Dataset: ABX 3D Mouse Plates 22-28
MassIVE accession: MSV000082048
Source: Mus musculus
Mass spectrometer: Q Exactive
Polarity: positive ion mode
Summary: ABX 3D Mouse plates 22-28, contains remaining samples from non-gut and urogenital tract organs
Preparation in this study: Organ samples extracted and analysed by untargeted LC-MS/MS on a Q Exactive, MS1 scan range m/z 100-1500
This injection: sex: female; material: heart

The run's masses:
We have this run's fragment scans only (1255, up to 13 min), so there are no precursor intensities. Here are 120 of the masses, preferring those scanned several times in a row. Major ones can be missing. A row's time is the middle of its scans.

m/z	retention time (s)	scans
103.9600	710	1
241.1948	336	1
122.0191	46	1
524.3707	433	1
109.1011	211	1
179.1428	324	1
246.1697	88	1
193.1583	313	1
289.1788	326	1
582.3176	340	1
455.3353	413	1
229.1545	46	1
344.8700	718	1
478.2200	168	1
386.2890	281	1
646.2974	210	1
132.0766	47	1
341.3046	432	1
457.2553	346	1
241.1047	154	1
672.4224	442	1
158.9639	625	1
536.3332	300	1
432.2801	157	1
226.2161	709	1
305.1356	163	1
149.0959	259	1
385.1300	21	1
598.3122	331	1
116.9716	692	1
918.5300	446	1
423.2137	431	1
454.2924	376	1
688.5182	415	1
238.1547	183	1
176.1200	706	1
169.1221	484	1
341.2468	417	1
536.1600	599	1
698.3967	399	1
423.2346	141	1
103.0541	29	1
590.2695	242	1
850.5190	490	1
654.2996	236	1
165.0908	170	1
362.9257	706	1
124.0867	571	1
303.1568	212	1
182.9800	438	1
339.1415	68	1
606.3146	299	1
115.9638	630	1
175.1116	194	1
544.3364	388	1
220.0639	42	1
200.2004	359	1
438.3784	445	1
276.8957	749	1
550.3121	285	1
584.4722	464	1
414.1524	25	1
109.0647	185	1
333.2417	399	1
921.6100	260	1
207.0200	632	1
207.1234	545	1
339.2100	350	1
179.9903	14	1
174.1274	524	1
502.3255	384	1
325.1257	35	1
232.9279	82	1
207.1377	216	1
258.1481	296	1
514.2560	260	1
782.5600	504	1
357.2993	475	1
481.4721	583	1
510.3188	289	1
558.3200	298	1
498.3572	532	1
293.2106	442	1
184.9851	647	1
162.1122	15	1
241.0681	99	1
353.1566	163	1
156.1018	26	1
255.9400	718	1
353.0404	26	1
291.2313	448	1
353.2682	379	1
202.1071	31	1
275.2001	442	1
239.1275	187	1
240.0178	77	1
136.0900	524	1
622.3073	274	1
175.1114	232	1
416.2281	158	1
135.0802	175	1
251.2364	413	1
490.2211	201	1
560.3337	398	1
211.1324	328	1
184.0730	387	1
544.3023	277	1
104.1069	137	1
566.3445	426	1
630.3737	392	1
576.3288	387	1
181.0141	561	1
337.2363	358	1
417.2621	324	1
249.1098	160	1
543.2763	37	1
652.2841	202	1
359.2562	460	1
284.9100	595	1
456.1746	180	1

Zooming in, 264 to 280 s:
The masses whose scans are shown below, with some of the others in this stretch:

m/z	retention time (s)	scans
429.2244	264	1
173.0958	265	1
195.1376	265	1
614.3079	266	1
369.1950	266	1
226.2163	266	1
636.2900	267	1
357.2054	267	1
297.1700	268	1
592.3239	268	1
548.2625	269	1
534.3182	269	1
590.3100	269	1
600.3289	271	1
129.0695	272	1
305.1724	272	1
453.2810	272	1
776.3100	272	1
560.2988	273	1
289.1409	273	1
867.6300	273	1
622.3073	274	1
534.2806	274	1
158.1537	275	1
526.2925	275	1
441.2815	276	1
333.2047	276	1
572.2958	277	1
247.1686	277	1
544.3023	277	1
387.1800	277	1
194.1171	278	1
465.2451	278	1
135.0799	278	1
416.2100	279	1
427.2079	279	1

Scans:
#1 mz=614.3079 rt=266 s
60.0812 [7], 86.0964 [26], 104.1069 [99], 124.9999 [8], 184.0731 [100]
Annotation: Tentative composition C30H49NO10P+. (p = 0.90).
Fragment ions:
- 60.0812 C3H10N+
- 86.0964 C5H12N+
- 104.1069 C5H14NO+
- 124.9999 C2H6O4P+
- 184.0731 C5H15NO4P+

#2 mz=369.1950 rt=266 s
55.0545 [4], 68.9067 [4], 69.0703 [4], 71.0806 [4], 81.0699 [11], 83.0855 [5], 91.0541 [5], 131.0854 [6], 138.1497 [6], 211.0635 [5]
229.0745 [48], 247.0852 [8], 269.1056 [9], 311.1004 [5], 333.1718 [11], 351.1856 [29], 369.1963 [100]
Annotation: Reads as metal adduct ion. (p = 0.60)

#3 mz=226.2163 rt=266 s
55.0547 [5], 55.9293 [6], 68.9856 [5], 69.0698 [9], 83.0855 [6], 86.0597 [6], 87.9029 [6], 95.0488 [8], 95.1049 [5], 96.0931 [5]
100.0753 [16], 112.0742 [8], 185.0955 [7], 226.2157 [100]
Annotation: Tentative composition C14H28NO+. (p = 0.76).
Fragment ions:
- 55.0547 C4H7+
- 69.0698 C5H9+
- 83.0855 C6H11+
- 86.0597 C4H8NO+
- 95.0488 C6H7O+
- 100.0753 C5H10NO+
- 226.2157 C14H28NO+ precursor

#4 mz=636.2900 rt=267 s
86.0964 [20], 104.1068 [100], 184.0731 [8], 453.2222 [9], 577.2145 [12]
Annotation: Tentative composition C30H48NNaO10P+. This ion alone may not settle the call. (p = 0.88).
Fragment ions:
- 86.0964 C5H12N+
- 104.1068 C5H14NO+
- 453.2222 C18H39NaO9P+

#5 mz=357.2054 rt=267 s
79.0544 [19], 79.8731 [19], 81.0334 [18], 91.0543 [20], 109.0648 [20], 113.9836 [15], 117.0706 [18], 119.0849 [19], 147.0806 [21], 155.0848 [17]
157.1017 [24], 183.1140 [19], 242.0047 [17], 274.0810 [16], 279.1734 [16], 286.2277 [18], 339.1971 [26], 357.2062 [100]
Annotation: Tentative composition C22H29O4+. (p = 0.88).
Fragment ions:
- 79.0544 C6H7+
- 81.0334 C5H5O+
- 91.0543 C7H7+
- 109.0648 C7H9O+
- 117.0706 C9H9+
- 119.0849 C9H11+
- 147.0806 C10H11O+
- 155.0848 C12H11+
- 157.1017 C12H13+
- 279.1734 C20H23O+ loss of C2H6O3
- 357.2062 C22H29O4+ precursor
Chance of each structure for C22H28O4 [M+H]+:
- C#CC1(OC(C)=O)CCC2C3CC(O)C4=CC(=O)CCC4C3CCC21C 0.13
- CC12CCC3C4CCC(=O)C=C4C4CC4C3C1CCC2(O)C=CC(=O)O 0.06
- C#CC1(OC(=O)CO)CCC2C3CCC4=CC(=O)CCC4C3CCC21C 0.04
- none of these 0.77

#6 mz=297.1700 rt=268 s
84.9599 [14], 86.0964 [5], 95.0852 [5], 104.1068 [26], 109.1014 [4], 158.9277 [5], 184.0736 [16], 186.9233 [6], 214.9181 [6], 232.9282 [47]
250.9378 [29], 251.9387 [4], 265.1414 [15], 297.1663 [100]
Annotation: Fragments with one fitting formula: 109.1014 C8H13+, 104.1068 C5H14NO+, 95.0852 C7H11+, 86.0964 C5H12N+.

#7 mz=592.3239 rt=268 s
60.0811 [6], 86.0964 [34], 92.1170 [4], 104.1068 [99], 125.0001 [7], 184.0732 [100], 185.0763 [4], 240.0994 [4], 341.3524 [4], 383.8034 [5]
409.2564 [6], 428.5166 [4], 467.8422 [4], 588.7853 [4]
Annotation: Tentatively 2-(prostaglandin H2)-glycero-3-phosphocholine, CCCCCC(O)C=CC1C2CC(OO2)C1CC=CCCCC(=O)OC(CO)COP(=O)([O-])OCC[N+](C)(C)C or a related isomer (C28H50NO10P, [M+H]+). (p = 0.51).
Fragment ions:
- 60.0811 C3H10N+
- 86.0964 C5H12N+
- 104.1068 C5H14NO+
- 125.0001 C2H6O4P+
- 184.0732 C5H15NO4P+
- 240.0994 C8H19NO5P+
Chance of each structure for C28H50NO10P [M+H]+:
- 2-(prostaglandin H2)-glycero-3-phosphocholine, CCCCCC(O)C=CC1C2CC(OO2)C1CC=CCCCC(=O)OC(CO)COP(=O)([O-])OCC[N+](C)(C)C 0.16
- 2-(prostaglandin E2)-glycero-3-phosphocholine, CCCCCC(O)C=CC1C(O)CC(=O)C1CC=CCCCC(=O)OC(CO)COP(=O)([O-])OCC[N+](C)(C)C 0.12
- none of these 0.72

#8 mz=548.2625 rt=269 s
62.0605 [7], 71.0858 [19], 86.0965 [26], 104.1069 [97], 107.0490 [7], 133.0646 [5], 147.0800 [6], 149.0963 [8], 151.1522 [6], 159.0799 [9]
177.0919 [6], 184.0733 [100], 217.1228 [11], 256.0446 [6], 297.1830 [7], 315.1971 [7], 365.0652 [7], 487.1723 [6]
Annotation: Ranked ion formulas (unconfirmed): C32H38NO7+, score 0.48. Fragments with one fitting formula: 149.0963 C10H13O+, 107.0490 C7H7O+, 104.1069 C5H14NO+, 86.0965 C5H12N+, 71.0858 C5H11+, 62.0605 C2H8NO+.

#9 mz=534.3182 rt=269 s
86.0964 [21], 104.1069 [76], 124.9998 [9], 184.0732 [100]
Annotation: Probably PC 18:2, C26H48NO8P, as [M+H]+. (p = 0.88).
Fragment ions:
- 86.0964 C5H12N+
- 104.1069 C5H14NO+
- 124.9998 C2H6O4P+
- 184.0732 C5H15NO4P+

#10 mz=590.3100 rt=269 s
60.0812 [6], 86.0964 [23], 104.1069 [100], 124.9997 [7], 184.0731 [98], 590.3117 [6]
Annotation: Tentative composition C28H49NO10P+. (p = 0.75).
Fragment ions:
- 60.0812 C3H10N+
- 86.0964 C5H12N+
- 104.1069 C5H14NO+
- 124.9997 C2H6O4P+
- 184.0731 C5H15NO4P+
- 590.3117 C28H49NO10P+ precursor

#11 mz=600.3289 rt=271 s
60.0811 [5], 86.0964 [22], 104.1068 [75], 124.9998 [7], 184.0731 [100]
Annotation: Ion C30H51NO9P+, likely [M+H]+ of C30H50NO9P; structure open. (p = 0.73). Likely class: Glycerophospholipids.
Fragment ions:
- 60.0811 C3H10N+
- 86.0964 C5H12N+
- 104.1068 C5H14NO+
- 124.9998 C2H6O4P+
- 184.0731 C5H15NO4P+

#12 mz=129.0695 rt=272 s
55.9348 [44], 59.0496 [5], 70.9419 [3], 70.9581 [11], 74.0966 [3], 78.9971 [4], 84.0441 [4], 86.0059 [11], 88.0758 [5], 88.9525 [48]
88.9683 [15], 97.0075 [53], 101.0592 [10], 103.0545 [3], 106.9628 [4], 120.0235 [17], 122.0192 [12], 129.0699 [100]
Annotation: Fragments with one fitting formula: 103.0545 C8H7+.

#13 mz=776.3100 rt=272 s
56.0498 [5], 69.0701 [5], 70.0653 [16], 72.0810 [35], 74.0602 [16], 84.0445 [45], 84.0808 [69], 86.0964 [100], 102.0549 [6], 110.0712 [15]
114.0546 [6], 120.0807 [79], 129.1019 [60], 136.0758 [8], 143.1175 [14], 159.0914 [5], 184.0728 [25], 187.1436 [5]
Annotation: Fragments with one fitting formula: 143.1175 C7H15N2O+, 136.0758 C8H10NO+, 129.1019 C6H13N2O+, 120.0807 C8H10N+, 114.0546 C5H8NO2+, 110.0712 C5H8N3+, 102.0549 C4H8NO2+, 86.0964 C5H12N+, 84.0808 C5H10N+, 84.0445 C4H6NO+, 74.0602 C3H8NO+, 72.0810 C4H10N+, 70.0653 C4H8N+, 69.0701 C5H9+, 56.0498 C3H6N+.

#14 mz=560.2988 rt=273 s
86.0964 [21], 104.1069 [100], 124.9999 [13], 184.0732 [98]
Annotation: Ranked ion formulas (unconfirmed): C27H47NO9P+, score 0.14. Fragments with one fitting formula: 104.1069 C5H14NO+, 86.0964 C5H12N+.

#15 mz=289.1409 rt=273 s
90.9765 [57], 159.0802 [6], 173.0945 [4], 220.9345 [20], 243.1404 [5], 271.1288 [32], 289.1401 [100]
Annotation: Tentative composition C15H22NaO4+. A better scan would help confirm this.

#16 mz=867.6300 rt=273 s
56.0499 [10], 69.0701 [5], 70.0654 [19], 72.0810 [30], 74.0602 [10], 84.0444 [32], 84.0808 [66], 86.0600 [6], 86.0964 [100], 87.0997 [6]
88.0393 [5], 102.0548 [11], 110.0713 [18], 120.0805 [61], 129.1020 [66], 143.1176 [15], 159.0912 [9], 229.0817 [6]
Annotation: Fragments with one fitting formula: 159.0912 C10H11N2+, 143.1176 C7H15N2O+, 129.1020 C6H13N2O+, 120.0805 C8H10N+, 110.0713 C5H8N3+, 102.0548 C4H8NO2+, 86.0964 C5H12N+, 86.0600 C4H8NO+, 84.0808 C5H10N+, 84.0444 C4H6NO+, 74.0602 C3H8NO+, 72.0810 C4H10N+, 70.0654 C4H8N+, 69.0701 C5H9+, 56.0499 C3H6N+.

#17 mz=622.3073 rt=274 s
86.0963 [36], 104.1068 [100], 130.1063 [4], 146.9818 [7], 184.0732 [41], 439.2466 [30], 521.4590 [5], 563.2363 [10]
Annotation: A weak lead: PC 22:5;O, C30H50NO9P, [M+Na]+. (p = 0.63).
Fragment ions:
- 86.0963 C5H12N+
- 104.1068 C5H14NO+
- 146.9818 C2H5NaO4P+
- 563.2363 C27H41NaO9P+ loss of C3H9N

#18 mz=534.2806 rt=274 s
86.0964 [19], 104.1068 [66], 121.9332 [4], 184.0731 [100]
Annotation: Ranked ion formulas (unconfirmed): C27H40N3O8+, score 0.13. Fragments with one fitting formula: 104.1068 C5H14NO+, 86.0964 C5H12N+.

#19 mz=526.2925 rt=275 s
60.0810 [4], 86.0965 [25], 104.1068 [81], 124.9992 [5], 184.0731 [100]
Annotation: Ranked ion formulas (unconfirmed): C27H45NO7P+, score 0.71. Top candidate: [M+H]+ of C27H44NO7P. Assuming C27H45NO7P+: assigned ions: 184.0731 C5H15NO4P+, 124.9992 C2H6O4P+, 104.1068 C5H14NO+, 86.0965 C5H12N+, 60.0810 C3H10N+.

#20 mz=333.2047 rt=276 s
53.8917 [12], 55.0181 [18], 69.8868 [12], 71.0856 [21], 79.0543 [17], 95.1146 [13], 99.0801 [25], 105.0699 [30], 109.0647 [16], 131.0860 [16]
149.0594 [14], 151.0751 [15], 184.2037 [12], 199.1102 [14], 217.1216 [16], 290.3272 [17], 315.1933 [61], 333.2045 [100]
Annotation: Tentative composition C20H29O4+. (p = 0.66).
Fragment ions:
- 55.0181 C3H3O+
- 71.0856 C5H11+
- 79.0543 C6H7+
- 99.0801 C6H11O+
- 105.0699 C8H9+
- 109.0647 C7H9O+
- 131.0860 C10H11+
- 149.0594 C9H9O2+
- 151.0751 C9H11O2+
- 217.1216 C14H17O2+
- 333.2045 C20H29O4+ precursor

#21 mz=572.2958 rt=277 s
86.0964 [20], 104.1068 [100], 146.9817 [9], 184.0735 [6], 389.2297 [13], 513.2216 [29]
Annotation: Tentative composition C26H48NNaO9P+. (p = 0.56).
Fragment ions:
- 86.0964 C5H12N+
- 104.1068 C5H14NO+
- 146.9817 C2H5NaO4P+
- 513.2216 C23H39NaO9P+ loss of C3H9N

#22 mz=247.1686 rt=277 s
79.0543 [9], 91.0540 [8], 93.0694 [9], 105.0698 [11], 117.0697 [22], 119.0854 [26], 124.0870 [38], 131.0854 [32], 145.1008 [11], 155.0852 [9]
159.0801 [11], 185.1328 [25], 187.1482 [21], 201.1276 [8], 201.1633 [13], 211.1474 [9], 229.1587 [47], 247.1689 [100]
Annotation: The ion is C16H23O2+. (p = 1.00).
Fragment ions:
- 79.0543 C6H7+
- 91.0540 C7H7+
- 93.0694 C7H9+
- 105.0698 C8H9+
- 117.0697 C9H9+
- 119.0854 C9H11+
- 131.0854 C10H11+
- 145.1008 C11H13+
- 159.0801 C11H11O+ loss of C5H12O
- 185.1328 C14H17+ loss of C2H6O2
- 187.1482 C14H19+ loss of C2H4O2
- 201.1276 C14H17O+ loss of C2H6O
- 201.1633 C15H21+ loss of CH2O2
- 211.1474 C16H19+ loss of 2 H2O
- 229.1587 C16H21O+ loss of H2O
- 247.1689 C16H23O2+ precursor

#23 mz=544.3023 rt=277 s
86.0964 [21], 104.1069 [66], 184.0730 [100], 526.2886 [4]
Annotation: Fragments with one fitting formula: 104.1069 C5H14NO+, 86.0964 C5H12N+.

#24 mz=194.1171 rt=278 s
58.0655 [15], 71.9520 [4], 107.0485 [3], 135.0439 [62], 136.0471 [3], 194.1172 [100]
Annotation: [M]+ of C11H16NO2; best candidate, uncertain: (4-carboxyphenyl)methyl-trimethylazanium, C[N+](C)(C)Cc1ccc(C(=O)O)cc1. (p = 0.56).
Fragment ions:
- 58.0655 C3H8N+
- 107.0485 C7H7O+ loss of C4H9NO
- 135.0439 C8H7O2+ loss of C3H9N
- 194.1172 C11H16NO2+ precursor
Chance of each structure for C11H16NO2 [M]+:
- (4-carboxyphenyl)methyl-trimethylazanium, C[N+](C)(C)Cc1ccc(C(=O)O)cc1 0.56
- (3-carboxyphenyl)methyl-trimethylazanium, C[N+](C)(C)Cc1cccc(C(=O)O)c1 0.06
- none of these 0.38

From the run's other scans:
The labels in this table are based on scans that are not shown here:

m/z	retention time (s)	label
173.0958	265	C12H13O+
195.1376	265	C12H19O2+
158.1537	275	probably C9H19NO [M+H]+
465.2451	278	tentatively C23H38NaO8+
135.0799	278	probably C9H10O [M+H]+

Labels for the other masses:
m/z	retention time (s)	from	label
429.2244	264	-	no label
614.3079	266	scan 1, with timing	tentatively C30H49NO10P+, though it may just be [M+Na]+ of the molecule that gives 592.3239 (C28H50NO10P)
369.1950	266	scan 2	probably a metal adduct ion
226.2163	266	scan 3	tentatively C14H28NO+
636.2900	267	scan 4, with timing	tentatively C30H48NNaO10P+, though it may just be [M+2Na-H]+ of the molecule that gives 592.3239 (C28H50NO10P)
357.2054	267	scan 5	tentatively C22H29O4+
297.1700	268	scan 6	no label
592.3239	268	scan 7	tentatively 2-(prostaglandin H2)-glycero-3-phosphocholine or an isomer, C28H50NO10P [M+H]+
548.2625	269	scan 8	no label
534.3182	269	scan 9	likely PC 18:2, C26H48NO8P [M+H]+
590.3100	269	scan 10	tentatively C28H49NO10P+
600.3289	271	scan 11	probably C30H50NO9P [M+H]+
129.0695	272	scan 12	no label
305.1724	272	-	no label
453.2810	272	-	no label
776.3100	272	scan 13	no label
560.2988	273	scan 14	no label
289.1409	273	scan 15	tentatively C15H22NaO4+
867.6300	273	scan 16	no label
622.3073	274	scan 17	tentatively PC 22:5;O, C30H50NO9P [M+Na]+
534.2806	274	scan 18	no label
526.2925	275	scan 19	no label
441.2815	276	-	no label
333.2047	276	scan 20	tentatively C20H29O4+
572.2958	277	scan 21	tentatively C26H48NNaO9P+
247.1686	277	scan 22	C16H23O2+
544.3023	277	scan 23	no label
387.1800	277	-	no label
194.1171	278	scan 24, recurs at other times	tentatively (4-carboxyphenyl)methyl-trimethylazanium, C11H16NO2 [M]+, usually a lab contaminant (perhaps background, or a peak's tail)
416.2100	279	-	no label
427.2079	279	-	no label